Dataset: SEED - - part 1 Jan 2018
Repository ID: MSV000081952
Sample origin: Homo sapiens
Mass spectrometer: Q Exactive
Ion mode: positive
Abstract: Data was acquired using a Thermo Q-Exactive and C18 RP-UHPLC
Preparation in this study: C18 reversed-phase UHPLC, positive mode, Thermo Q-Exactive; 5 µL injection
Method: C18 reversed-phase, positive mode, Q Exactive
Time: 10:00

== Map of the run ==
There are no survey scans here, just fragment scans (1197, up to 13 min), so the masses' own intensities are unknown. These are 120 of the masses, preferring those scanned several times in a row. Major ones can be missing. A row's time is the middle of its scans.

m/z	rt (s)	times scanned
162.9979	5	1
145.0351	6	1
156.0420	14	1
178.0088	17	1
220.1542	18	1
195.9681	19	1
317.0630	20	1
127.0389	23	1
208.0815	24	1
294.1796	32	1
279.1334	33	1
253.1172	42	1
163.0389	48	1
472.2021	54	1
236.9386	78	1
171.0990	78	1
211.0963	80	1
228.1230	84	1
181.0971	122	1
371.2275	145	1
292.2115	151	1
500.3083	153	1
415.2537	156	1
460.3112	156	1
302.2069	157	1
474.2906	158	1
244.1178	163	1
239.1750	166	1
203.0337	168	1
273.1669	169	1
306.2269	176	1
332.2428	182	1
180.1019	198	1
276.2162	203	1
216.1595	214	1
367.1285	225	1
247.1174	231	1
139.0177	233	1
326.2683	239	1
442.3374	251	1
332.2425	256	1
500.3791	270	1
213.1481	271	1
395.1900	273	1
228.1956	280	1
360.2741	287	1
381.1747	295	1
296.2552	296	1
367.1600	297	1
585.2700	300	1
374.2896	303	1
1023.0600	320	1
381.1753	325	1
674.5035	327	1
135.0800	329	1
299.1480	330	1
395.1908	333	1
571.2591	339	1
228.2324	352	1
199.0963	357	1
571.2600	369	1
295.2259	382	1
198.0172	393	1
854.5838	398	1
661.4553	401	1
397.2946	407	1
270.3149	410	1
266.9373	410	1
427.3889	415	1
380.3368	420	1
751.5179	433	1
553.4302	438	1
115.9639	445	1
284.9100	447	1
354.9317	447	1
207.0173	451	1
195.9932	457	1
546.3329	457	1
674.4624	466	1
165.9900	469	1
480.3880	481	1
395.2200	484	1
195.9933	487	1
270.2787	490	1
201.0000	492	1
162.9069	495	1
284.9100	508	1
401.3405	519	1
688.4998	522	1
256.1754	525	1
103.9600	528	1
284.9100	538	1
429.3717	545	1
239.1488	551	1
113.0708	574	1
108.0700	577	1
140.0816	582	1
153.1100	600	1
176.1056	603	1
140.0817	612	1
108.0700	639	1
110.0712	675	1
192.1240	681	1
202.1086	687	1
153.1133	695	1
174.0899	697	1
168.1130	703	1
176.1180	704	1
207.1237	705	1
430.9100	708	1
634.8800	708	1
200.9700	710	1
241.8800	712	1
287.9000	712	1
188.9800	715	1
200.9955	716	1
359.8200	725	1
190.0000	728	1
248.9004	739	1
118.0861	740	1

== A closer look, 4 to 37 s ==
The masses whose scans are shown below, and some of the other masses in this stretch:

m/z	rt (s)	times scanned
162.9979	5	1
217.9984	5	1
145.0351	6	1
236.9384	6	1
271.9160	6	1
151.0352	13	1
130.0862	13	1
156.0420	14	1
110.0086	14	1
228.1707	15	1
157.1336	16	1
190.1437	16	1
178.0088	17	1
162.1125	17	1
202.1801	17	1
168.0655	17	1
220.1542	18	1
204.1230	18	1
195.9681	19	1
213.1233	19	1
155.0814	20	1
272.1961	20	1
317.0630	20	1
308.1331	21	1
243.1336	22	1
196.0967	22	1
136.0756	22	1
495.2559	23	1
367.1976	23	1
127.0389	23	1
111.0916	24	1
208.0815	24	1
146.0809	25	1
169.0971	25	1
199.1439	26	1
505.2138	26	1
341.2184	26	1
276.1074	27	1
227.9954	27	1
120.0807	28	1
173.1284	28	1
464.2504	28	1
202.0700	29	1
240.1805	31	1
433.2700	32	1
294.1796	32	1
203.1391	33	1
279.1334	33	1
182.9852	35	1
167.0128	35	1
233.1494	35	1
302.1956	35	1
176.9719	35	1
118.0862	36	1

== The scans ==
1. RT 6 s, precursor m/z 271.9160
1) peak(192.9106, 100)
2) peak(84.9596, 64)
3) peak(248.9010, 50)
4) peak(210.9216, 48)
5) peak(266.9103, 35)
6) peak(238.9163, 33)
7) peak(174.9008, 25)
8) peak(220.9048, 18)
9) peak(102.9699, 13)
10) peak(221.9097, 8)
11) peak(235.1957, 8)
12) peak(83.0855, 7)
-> Reads as inorganic or metal-containing ion.

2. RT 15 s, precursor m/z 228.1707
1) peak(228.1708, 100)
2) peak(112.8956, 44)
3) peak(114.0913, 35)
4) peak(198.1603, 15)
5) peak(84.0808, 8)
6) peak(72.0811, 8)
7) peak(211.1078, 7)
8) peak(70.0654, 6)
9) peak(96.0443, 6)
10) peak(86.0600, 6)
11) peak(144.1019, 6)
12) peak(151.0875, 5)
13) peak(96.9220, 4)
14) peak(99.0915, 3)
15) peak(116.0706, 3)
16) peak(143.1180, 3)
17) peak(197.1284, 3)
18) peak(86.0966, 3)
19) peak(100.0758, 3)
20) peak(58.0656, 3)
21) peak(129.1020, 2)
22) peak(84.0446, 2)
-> Best ion formula, uncertain: C11H22N3O2+. The call may need more than this one scan.
Annotated peaks: 228.1708 = precursor; 198.1603 = C10H20N3O+ loss of CH2O; 197.1284 = C10H17N2O2+ loss of CH5N; 151.0875 = C8H11N2O+; 144.1019 = C7H14NO2+ loss of C4H8N2; 143.1180 = C7H15N2O+ loss of C4H7NO; 129.1020 = C6H13N2O+ loss of C5H9NO; 116.0706 = C5H10NO2+ loss of C6H12N2; 114.0913 = C6H12NO+ loss of C5H10N2O; 100.0758 = C5H10NO+ loss of C6H12N2O; 99.0915 = C5H11N2+ loss of C6H11NO2; 96.0443 = C5H6NO+ loss of C6H16N2O; 86.0966 = C5H12N+ loss of C6H10N2O2; 86.0600 = C4H8NO+ loss of C7H14N2O; 84.0808 = C5H10N+ loss of C6H12N2O2; 84.0446 = C4H6NO+ loss of C7H16N2O; 72.0811 = C4H10N+ loss of C7H12N2O2; 70.0654 = C4H8N+ loss of C7H14N2O2; 58.0656 = C3H8N+ loss of C8H14N2O2

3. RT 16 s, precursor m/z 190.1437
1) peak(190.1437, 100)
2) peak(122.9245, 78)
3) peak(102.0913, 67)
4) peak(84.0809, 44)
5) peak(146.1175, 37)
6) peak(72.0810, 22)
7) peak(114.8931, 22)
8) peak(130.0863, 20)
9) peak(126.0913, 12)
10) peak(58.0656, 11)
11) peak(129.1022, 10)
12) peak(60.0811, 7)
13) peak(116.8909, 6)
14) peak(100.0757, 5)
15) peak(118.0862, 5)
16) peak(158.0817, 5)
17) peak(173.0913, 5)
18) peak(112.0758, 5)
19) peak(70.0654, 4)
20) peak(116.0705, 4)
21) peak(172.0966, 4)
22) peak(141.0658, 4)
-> Likely formula C9H19NO3 ([M+H]+, ion C9H20NO3+).
Annotated peaks: 190.1437 = precursor; 146.1175 = C7H16NO2+ loss of C2H4O; 130.0863 = C6H12NO2+ loss of C3H8O; 126.0913 = C7H12NO+; 118.0862 = C5H12NO2+ loss of C4H8O; 116.0705 = C5H10NO2+ loss of C4H10O; 112.0758 = C6H10NO+; 102.0913 = C5H12NO+ loss of C4H8O2; 100.0757 = C5H10NO+ loss of C4H10O2; 84.0809 = C5H10N+ loss of C4H10O3; 72.0810 = C4H10N+ loss of C5H10O3; 70.0654 = C4H8N+ loss of C5H12O3; 60.0811 = C3H10N+ loss of C6H10O3; 58.0656 = C3H8N+ loss of C6H12O3

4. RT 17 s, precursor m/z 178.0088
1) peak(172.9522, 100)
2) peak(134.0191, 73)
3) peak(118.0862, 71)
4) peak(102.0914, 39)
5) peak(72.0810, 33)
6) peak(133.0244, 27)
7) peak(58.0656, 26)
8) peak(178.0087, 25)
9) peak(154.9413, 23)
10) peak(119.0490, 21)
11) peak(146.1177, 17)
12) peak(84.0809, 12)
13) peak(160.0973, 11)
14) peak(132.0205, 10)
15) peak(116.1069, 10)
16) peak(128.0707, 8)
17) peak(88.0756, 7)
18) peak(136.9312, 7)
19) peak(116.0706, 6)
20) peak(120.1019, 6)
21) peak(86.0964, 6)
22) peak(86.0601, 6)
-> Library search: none. No confident formula. Neutral losses: CO2 to 134.0191.

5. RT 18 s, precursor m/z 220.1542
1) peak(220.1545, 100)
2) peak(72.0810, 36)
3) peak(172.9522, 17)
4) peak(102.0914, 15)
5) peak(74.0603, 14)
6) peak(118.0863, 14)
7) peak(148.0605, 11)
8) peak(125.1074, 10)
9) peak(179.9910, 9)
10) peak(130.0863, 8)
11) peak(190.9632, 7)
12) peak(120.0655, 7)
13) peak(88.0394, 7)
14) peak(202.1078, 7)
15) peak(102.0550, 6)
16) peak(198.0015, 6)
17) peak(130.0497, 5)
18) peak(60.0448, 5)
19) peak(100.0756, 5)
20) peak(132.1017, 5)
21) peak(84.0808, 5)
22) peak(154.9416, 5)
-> Likely formula C10H21NO4 ([M+H]+, ion C10H22NO4+).
Structure candidates for C10H21NO4 [M+H]+, most likely first: 1,4,7,10-tetraoxa-13-azacyclopentadecane, C1COCCOCCOCCOCCN1 13%; none of these 87%
Annotated peaks: 220.1545 = precursor; 148.0605 = C5H10NO4+ loss of C5H12; 132.1017 = C6H14NO2+ loss of C4H8O2; 130.0863 = C6H12NO2+ loss of C4H10O2; 120.0655 = C4H10NO3+ loss of C6H12O; 118.0863 = C5H12NO2+ loss of C5H10O2; 102.0914 = C5H12NO+ loss of C5H10O3; 102.0550 = C4H8NO2+ loss of C6H14O2; 100.0756 = C5H10NO+ loss of C5H12O3; 88.0394 = C3H6NO2+ loss of C7H16O2; 84.0808 = C5H10N+ loss of C5H12O4; 74.0603 = C3H8NO+ loss of C7H14O3; 72.0810 = C4H10N+ loss of C6H12O4; 60.0448 = C2H6NO+ loss of C8H16O3

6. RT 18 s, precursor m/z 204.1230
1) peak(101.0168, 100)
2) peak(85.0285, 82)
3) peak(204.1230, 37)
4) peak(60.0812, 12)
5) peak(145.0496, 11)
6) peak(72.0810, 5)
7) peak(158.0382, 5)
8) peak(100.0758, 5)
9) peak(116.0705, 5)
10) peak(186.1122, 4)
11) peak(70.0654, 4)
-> Composition C9H18NO4+; not identified further.
Annotated peaks: 204.1230 = precursor; 186.1122 = C9H16NO3+ loss of H2O; 145.0496 = C6H9O4+ loss of C3H9N; 116.0705 = C5H10NO2+ loss of C4H8O2; 100.0758 = C5H10NO+ loss of C4H8O3; 85.0285 = C4H5O2+ loss of C5H13NO2; 72.0810 = C4H10N+ loss of C5H8O4; 70.0654 = C4H8N+ loss of C5H10O4; 60.0812 = C3H10N+ loss of C6H8O4

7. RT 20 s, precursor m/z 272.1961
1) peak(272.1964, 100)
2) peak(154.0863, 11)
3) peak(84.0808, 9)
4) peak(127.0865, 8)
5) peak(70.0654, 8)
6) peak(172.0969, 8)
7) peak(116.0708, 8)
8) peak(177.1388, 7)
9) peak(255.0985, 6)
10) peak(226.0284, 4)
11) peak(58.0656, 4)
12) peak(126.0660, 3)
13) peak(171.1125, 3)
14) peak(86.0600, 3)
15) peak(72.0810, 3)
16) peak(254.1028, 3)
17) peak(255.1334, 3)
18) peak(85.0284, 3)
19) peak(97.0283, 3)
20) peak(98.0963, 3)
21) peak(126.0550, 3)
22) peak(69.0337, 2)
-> Best ion formula, uncertain: C13H26N3O3+. This scan alone may not settle the call.
Annotated peaks: 272.1964 = precursor; 177.1388 = C11H17N2+; 172.0969 = C8H14NO3+ loss of C5H12N2; 171.1125 = C8H15N2O2+ loss of C5H11NO; 154.0863 = C8H12NO2+ loss of C5H14N2O; 127.0865 = C6H11N2O+ loss of C7H15NO2; 126.0660 = C5H8N3O+ loss of C8H18O2; 126.0550 = C6H8NO2+ loss of C7H18N2O; 116.0708 = C5H10NO2+ loss of C8H16N2O; 98.0963 = C6H12N+ loss of C7H14N2O3; 97.0283 = C5H5O2+ loss of C8H21N3O; 86.0600 = C4H8NO+ loss of C9H18N2O2; 85.0284 = C4H5O2+ loss of C9H21N3O; 84.0808 = C5H10N+ loss of C8H16N2O3; 72.0810 = C4H10N+; 70.0654 = C4H8N+; 69.0337 = C4H5O+; 58.0656 = C3H8N+

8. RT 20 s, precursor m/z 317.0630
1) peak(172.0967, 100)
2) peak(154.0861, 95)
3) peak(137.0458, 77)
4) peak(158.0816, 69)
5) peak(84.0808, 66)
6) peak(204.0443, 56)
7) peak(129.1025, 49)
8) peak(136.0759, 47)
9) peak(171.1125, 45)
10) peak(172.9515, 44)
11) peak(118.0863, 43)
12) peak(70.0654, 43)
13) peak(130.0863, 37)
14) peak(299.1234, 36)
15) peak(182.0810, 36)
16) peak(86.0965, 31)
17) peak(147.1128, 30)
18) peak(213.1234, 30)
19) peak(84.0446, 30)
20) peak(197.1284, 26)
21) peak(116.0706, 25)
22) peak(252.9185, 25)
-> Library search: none. Candidate ion formulas, none certain: C12H17N2O4S2+ 0.09. Low-mass fragments fit 172.0967 C8H14NO3+, 158.0816 C7H12NO3+, 154.0861 C8H12NO2+, 147.1128 C6H15N2O2+, 137.0458 C5H5N4O+, 136.0759 C8H10NO+, 130.0863 C6H12NO2+, 129.1025 C6H13N2O+, 118.0863 C5H12NO2+, 116.0706 C5H10NO2+, 86.0965 C5H12N+, 84.0808 C5H10N+, 84.0446 C4H6NO+, 70.0654 C4H8N+. Possible markers: 136.0759 (tyrosine immonium), 86.0965 (leucine or isoleucine immonium), 84.0808 (lysine or pipecolate immonium).

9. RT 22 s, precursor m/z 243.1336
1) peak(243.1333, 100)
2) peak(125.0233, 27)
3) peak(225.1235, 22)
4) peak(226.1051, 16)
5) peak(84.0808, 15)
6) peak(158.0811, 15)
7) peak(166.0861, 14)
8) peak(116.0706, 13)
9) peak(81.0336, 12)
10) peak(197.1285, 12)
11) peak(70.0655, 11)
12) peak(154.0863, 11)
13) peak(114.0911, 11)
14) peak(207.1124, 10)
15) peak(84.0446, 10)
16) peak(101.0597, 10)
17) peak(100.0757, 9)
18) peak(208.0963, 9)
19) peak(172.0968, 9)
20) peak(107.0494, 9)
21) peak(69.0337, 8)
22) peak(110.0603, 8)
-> Likely formula C11H18N2O4 ([M+H]+, ion C11H19N2O4+).
Annotated peaks: 243.1333 = precursor; 225.1235 = C11H17N2O3+ loss of H2O; 208.0963 = C11H14NO3+ loss of H2O + NH3; 207.1124 = C11H15N2O2+ loss of 2 H2O; 197.1285 = C10H17N2O2+ loss of CH2O2; 172.0968 = C8H14NO3+ loss of C3H5NO; 166.0861 = C9H12NO2+ loss of C2H7NO2; 158.0811 = C7H12NO3+ loss of C4H7NO; 154.0863 = C8H12NO2+ loss of C3H7NO2; 125.0233 = C6H5O3+ loss of C5H14N2O; 116.0706 = C5H10NO2+ loss of C6H9NO2; 114.0911 = C6H12NO+ loss of C5H7NO3; 110.0603 = C6H8NO+ loss of C5H11NO3; 107.0494 = C7H7O+ loss of C4H12N2O3; 101.0597 = C5H9O2+ loss of C6H10N2O2; 100.0757 = C5H10NO+ loss of C6H9NO3; 84.0808 = C5H10N+ loss of C6H9NO4; 84.0446 = C4H6NO+ loss of C7H13NO3; 81.0336 = C5H5O+ loss of C6H14N2O3; 70.0655 = C4H8N+ loss of C7H11NO4; 69.0337 = C4H5O+ loss of C7H14N2O3

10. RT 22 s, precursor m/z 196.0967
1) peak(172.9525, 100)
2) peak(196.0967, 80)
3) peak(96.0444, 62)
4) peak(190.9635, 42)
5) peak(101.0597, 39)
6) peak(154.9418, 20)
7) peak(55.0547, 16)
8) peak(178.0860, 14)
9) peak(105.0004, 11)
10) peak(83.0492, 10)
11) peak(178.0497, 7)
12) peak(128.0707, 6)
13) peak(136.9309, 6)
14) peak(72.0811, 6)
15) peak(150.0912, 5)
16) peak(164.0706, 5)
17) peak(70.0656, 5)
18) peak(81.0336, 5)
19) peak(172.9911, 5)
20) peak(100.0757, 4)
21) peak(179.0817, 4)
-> Composition C10H14NO3+; not identified further.

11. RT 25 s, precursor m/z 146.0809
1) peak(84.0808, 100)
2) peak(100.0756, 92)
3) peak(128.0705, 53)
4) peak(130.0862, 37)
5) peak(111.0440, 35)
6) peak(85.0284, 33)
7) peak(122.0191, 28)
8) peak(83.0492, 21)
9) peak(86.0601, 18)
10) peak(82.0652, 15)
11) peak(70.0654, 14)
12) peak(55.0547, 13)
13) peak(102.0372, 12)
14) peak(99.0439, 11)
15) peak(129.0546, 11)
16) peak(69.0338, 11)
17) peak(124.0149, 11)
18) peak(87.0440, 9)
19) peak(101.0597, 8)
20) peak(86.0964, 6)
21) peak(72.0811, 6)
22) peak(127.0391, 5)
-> Composition C6H12NO3+; not identified further.
Annotated peaks: 129.0546 = C6H9O3+ loss of NH3; 128.0705 = C6H10NO2+ loss of H2O; 111.0440 = C6H7O2+ loss of H2O + NH3; 101.0597 = C5H9O2+ loss of CH3NO; 100.0756 = C5H10NO+ loss of CH2O2; 99.0439 = C5H7O2+ loss of CH5NO; 87.0440 = C4H7O2+ loss of C2H5NO; 86.0601 = C4H8NO+ loss of C2H4O2; 85.0284 = C4H5O2+ loss of C2H7NO; 84.0808 = C5H10N+ loss of CH2O3; 83.0492 = C5H7O+ loss of CH5NO2; 82.0652 = C5H8N+ loss of CH2O2 + H2O; 72.0811 = C4H10N+ loss of C2H2O3; 70.0654 = C4H8N+ loss of C2H4O3; 69.0338 = C4H5O+ loss of C2H7NO2; 55.0547 = C4H7+ loss of C2H5NO3

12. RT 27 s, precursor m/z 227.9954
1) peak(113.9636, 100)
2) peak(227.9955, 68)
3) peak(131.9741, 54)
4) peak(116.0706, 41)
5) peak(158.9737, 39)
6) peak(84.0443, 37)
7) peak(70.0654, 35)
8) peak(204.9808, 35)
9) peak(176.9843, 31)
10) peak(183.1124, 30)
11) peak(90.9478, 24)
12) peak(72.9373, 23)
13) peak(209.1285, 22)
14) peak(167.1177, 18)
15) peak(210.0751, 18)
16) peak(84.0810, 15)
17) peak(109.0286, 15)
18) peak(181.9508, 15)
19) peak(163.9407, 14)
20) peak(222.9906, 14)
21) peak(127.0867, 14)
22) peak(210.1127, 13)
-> Likely iron adduct ion: FeC7H10NO4+.

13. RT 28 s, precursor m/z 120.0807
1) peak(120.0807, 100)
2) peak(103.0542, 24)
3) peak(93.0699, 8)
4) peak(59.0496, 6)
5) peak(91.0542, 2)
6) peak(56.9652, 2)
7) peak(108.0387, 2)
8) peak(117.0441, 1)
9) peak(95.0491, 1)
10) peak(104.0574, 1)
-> Composition C8H10N+; not identified further. This scan alone may not settle the call.
Annotated peaks: 120.0807 = precursor; 103.0542 = C8H7+ loss of NH3; 93.0699 = C7H9+ loss of HCN; 91.0542 = C7H7+ loss of CH3N

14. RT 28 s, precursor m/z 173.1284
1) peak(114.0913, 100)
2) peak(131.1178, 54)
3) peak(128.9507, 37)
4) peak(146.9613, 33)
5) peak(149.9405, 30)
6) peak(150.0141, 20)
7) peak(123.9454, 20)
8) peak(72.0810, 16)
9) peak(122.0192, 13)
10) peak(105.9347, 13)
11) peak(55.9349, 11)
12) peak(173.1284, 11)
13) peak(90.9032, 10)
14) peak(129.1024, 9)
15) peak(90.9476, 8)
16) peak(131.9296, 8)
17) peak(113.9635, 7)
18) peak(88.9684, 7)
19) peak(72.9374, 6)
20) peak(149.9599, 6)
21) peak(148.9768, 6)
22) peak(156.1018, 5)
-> Composition C8H17N2O2+; not identified further. This scan alone may not settle the call.

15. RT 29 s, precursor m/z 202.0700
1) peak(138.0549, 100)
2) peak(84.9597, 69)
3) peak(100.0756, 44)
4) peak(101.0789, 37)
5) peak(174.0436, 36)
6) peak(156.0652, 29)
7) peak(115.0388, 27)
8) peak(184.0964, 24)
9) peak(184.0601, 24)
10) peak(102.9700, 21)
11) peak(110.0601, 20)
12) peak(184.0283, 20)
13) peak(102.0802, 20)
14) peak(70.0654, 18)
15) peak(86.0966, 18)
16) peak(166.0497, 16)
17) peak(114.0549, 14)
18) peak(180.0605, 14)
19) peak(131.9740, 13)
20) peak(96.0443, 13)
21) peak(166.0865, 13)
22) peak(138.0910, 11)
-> Likely formula C8H11NO5 ([M+H]+, ion C8H12NO5+). Class: Carboxylic acids and derivatives.
Annotated peaks: 184.0601 = C8H10NO4+ loss of H2O; 166.0497 = C8H8NO3+ loss of 2 H2O; 156.0652 = C7H10NO3+ loss of CH2O2; 138.0549 = C7H8NO2+ loss of CH2O2 + H2O; 115.0388 = C5H7O3+ loss of C3H5NO2; 114.0549 = C5H8NO2+ loss of C3H4O3; 110.0601 = C6H8NO+ loss of C2H4O4; 100.0756 = C5H10NO+ loss of C3H2O4; 96.0443 = C5H6NO+ loss of C3H6O4; 86.0966 = C5H12N+ loss of C3O5; 70.0654 = C4H8N+ loss of C4H4O5

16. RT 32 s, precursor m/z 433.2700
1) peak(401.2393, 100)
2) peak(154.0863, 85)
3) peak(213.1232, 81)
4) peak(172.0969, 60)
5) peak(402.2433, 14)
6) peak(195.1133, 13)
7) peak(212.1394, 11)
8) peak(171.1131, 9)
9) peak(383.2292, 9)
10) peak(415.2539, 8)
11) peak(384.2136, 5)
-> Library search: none. No confident formula. Low-mass fragments fit 172.0969 C8H14NO3+, 171.1131 C8H15N2O2+, 154.0863 C8H12NO2+.

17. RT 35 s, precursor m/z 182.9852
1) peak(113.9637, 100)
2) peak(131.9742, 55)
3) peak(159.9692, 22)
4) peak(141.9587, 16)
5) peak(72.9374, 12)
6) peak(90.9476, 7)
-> Reads as inorganic or metal-containing ion.

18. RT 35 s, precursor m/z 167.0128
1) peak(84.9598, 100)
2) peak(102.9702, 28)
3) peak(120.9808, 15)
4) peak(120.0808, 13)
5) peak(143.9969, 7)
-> Likely calcium adduct ion: CaC5H7N2O2+.

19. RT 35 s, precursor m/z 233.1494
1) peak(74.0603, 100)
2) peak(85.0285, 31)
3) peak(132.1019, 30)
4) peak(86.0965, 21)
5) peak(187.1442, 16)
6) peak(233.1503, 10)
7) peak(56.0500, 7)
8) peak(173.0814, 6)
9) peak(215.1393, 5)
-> Likely formula C10H20N2O4 ([M+H]+, ion C10H21N2O4+).
Annotated peaks: 233.1503 = precursor; 215.1393 = C10H19N2O3+ loss of H2O; 187.1442 = C9H19N2O2+ loss of CH2O2; 173.0814 = C8H13O4+ loss of C2H8N2; 132.1019 = C6H14NO2+ loss of C4H7NO2; 86.0965 = C5H12N+ loss of C5H9NO4; 85.0285 = C4H5O2+ loss of C6H16N2O2; 74.0603 = C3H8NO+ loss of C7H13NO3; 56.0500 = C3H6N+ loss of C7H15NO4

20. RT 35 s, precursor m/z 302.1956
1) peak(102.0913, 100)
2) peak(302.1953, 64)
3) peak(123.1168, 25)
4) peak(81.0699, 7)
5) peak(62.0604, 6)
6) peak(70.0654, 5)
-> [M+H]+ of C15H27NO5; best candidate, uncertain: CC1(C)CC(OC(=O)CCC(=O)O)CC(C)(C)N1CCO.
Structure candidates for C15H27NO5 [M+H]+, most likely first: CC1(C)CC(OC(=O)CCC(=O)O)CC(C)(C)N1CCO 65%; CC1(C)CC(O)CC(C)(C)N1CCOC(=O)CCC(=O)O 5%; CCON1C(C)(C)CC(OC(=O)CCC(=O)O)CC1(C)C 4%; CC(O)N1C(C)(C)CC(OC(=O)CCC(=O)O)CC1(C)C 3%; none of these 23%
Annotated peaks: 302.1953 = precursor; 123.1168 = C9H15+ loss of C6H13NO5; 102.0913 = C5H12NO+; 81.0699 = C6H9+; 70.0654 = C4H8N+; 62.0604 = C2H8NO+

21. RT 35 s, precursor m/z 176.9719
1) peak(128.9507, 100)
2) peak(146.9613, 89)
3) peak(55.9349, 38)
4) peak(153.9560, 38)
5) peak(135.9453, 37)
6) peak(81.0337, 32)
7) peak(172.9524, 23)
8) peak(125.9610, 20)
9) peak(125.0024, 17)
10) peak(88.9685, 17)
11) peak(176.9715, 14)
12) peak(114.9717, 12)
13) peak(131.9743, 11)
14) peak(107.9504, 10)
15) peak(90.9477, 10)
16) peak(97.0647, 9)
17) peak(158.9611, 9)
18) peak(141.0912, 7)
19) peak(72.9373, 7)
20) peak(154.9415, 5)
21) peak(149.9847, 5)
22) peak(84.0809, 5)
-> Reads as inorganic or metal-containing ion.

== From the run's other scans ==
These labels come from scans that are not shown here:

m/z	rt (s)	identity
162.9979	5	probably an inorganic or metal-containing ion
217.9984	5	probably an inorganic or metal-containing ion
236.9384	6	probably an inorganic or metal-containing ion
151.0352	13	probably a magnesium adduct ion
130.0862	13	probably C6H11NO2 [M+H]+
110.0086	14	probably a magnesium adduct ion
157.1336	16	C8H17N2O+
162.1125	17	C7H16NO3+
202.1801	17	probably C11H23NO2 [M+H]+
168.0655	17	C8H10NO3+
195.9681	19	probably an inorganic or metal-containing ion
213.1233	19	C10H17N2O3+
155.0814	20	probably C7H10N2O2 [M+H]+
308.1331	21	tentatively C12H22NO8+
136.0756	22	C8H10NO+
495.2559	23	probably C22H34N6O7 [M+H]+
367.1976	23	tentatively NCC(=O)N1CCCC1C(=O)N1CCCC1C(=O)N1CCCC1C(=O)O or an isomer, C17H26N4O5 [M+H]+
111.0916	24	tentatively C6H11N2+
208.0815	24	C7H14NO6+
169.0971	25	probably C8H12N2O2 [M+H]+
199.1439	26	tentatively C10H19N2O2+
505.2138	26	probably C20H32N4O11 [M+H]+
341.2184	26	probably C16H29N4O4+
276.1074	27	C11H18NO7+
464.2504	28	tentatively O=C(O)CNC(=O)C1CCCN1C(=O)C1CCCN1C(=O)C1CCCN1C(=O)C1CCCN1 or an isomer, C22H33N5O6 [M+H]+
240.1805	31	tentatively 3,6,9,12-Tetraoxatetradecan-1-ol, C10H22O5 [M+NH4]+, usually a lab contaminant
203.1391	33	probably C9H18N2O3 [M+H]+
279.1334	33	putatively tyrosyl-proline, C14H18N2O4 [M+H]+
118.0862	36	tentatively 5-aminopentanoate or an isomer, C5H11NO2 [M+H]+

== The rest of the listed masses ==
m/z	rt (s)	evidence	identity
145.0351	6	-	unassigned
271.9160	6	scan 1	probably an inorganic or metal-containing ion
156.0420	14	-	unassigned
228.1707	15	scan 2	tentatively C11H22N3O2+
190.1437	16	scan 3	probably C9H19NO3 [M+H]+
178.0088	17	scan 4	unassigned
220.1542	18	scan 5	probably C10H21NO4 [M+H]+
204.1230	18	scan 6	C9H18NO4+
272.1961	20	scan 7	tentatively C13H26N3O3+
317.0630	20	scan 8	unassigned
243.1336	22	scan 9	probably C11H18N2O4 [M+H]+
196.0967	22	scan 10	probably C10H14NO3+
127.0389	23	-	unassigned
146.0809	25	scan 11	C6H12NO3+
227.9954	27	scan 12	probably an iron adduct ion
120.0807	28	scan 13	probably C8H10N+
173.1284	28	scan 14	probably C8H17N2O2+
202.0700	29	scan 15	probably C8H11NO5 [M+H]+
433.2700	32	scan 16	unassigned
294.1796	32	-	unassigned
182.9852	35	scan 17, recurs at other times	probably an inorganic or metal-containing ion (perhaps background, or a peak's tail)
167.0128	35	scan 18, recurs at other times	probably a calcium adduct ion (perhaps background, or a peak's tail)
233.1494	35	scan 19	probably C10H20N2O4 [M+H]+
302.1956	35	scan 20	tentatively CC1(C)CC(OC(=O)CCC(=O)O)CC(C)(C)N1CCO, C15H27NO5 [M+H]+, usually a lab contaminant
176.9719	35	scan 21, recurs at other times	probably an inorganic or metal-containing ion (perhaps background, or a peak's tail)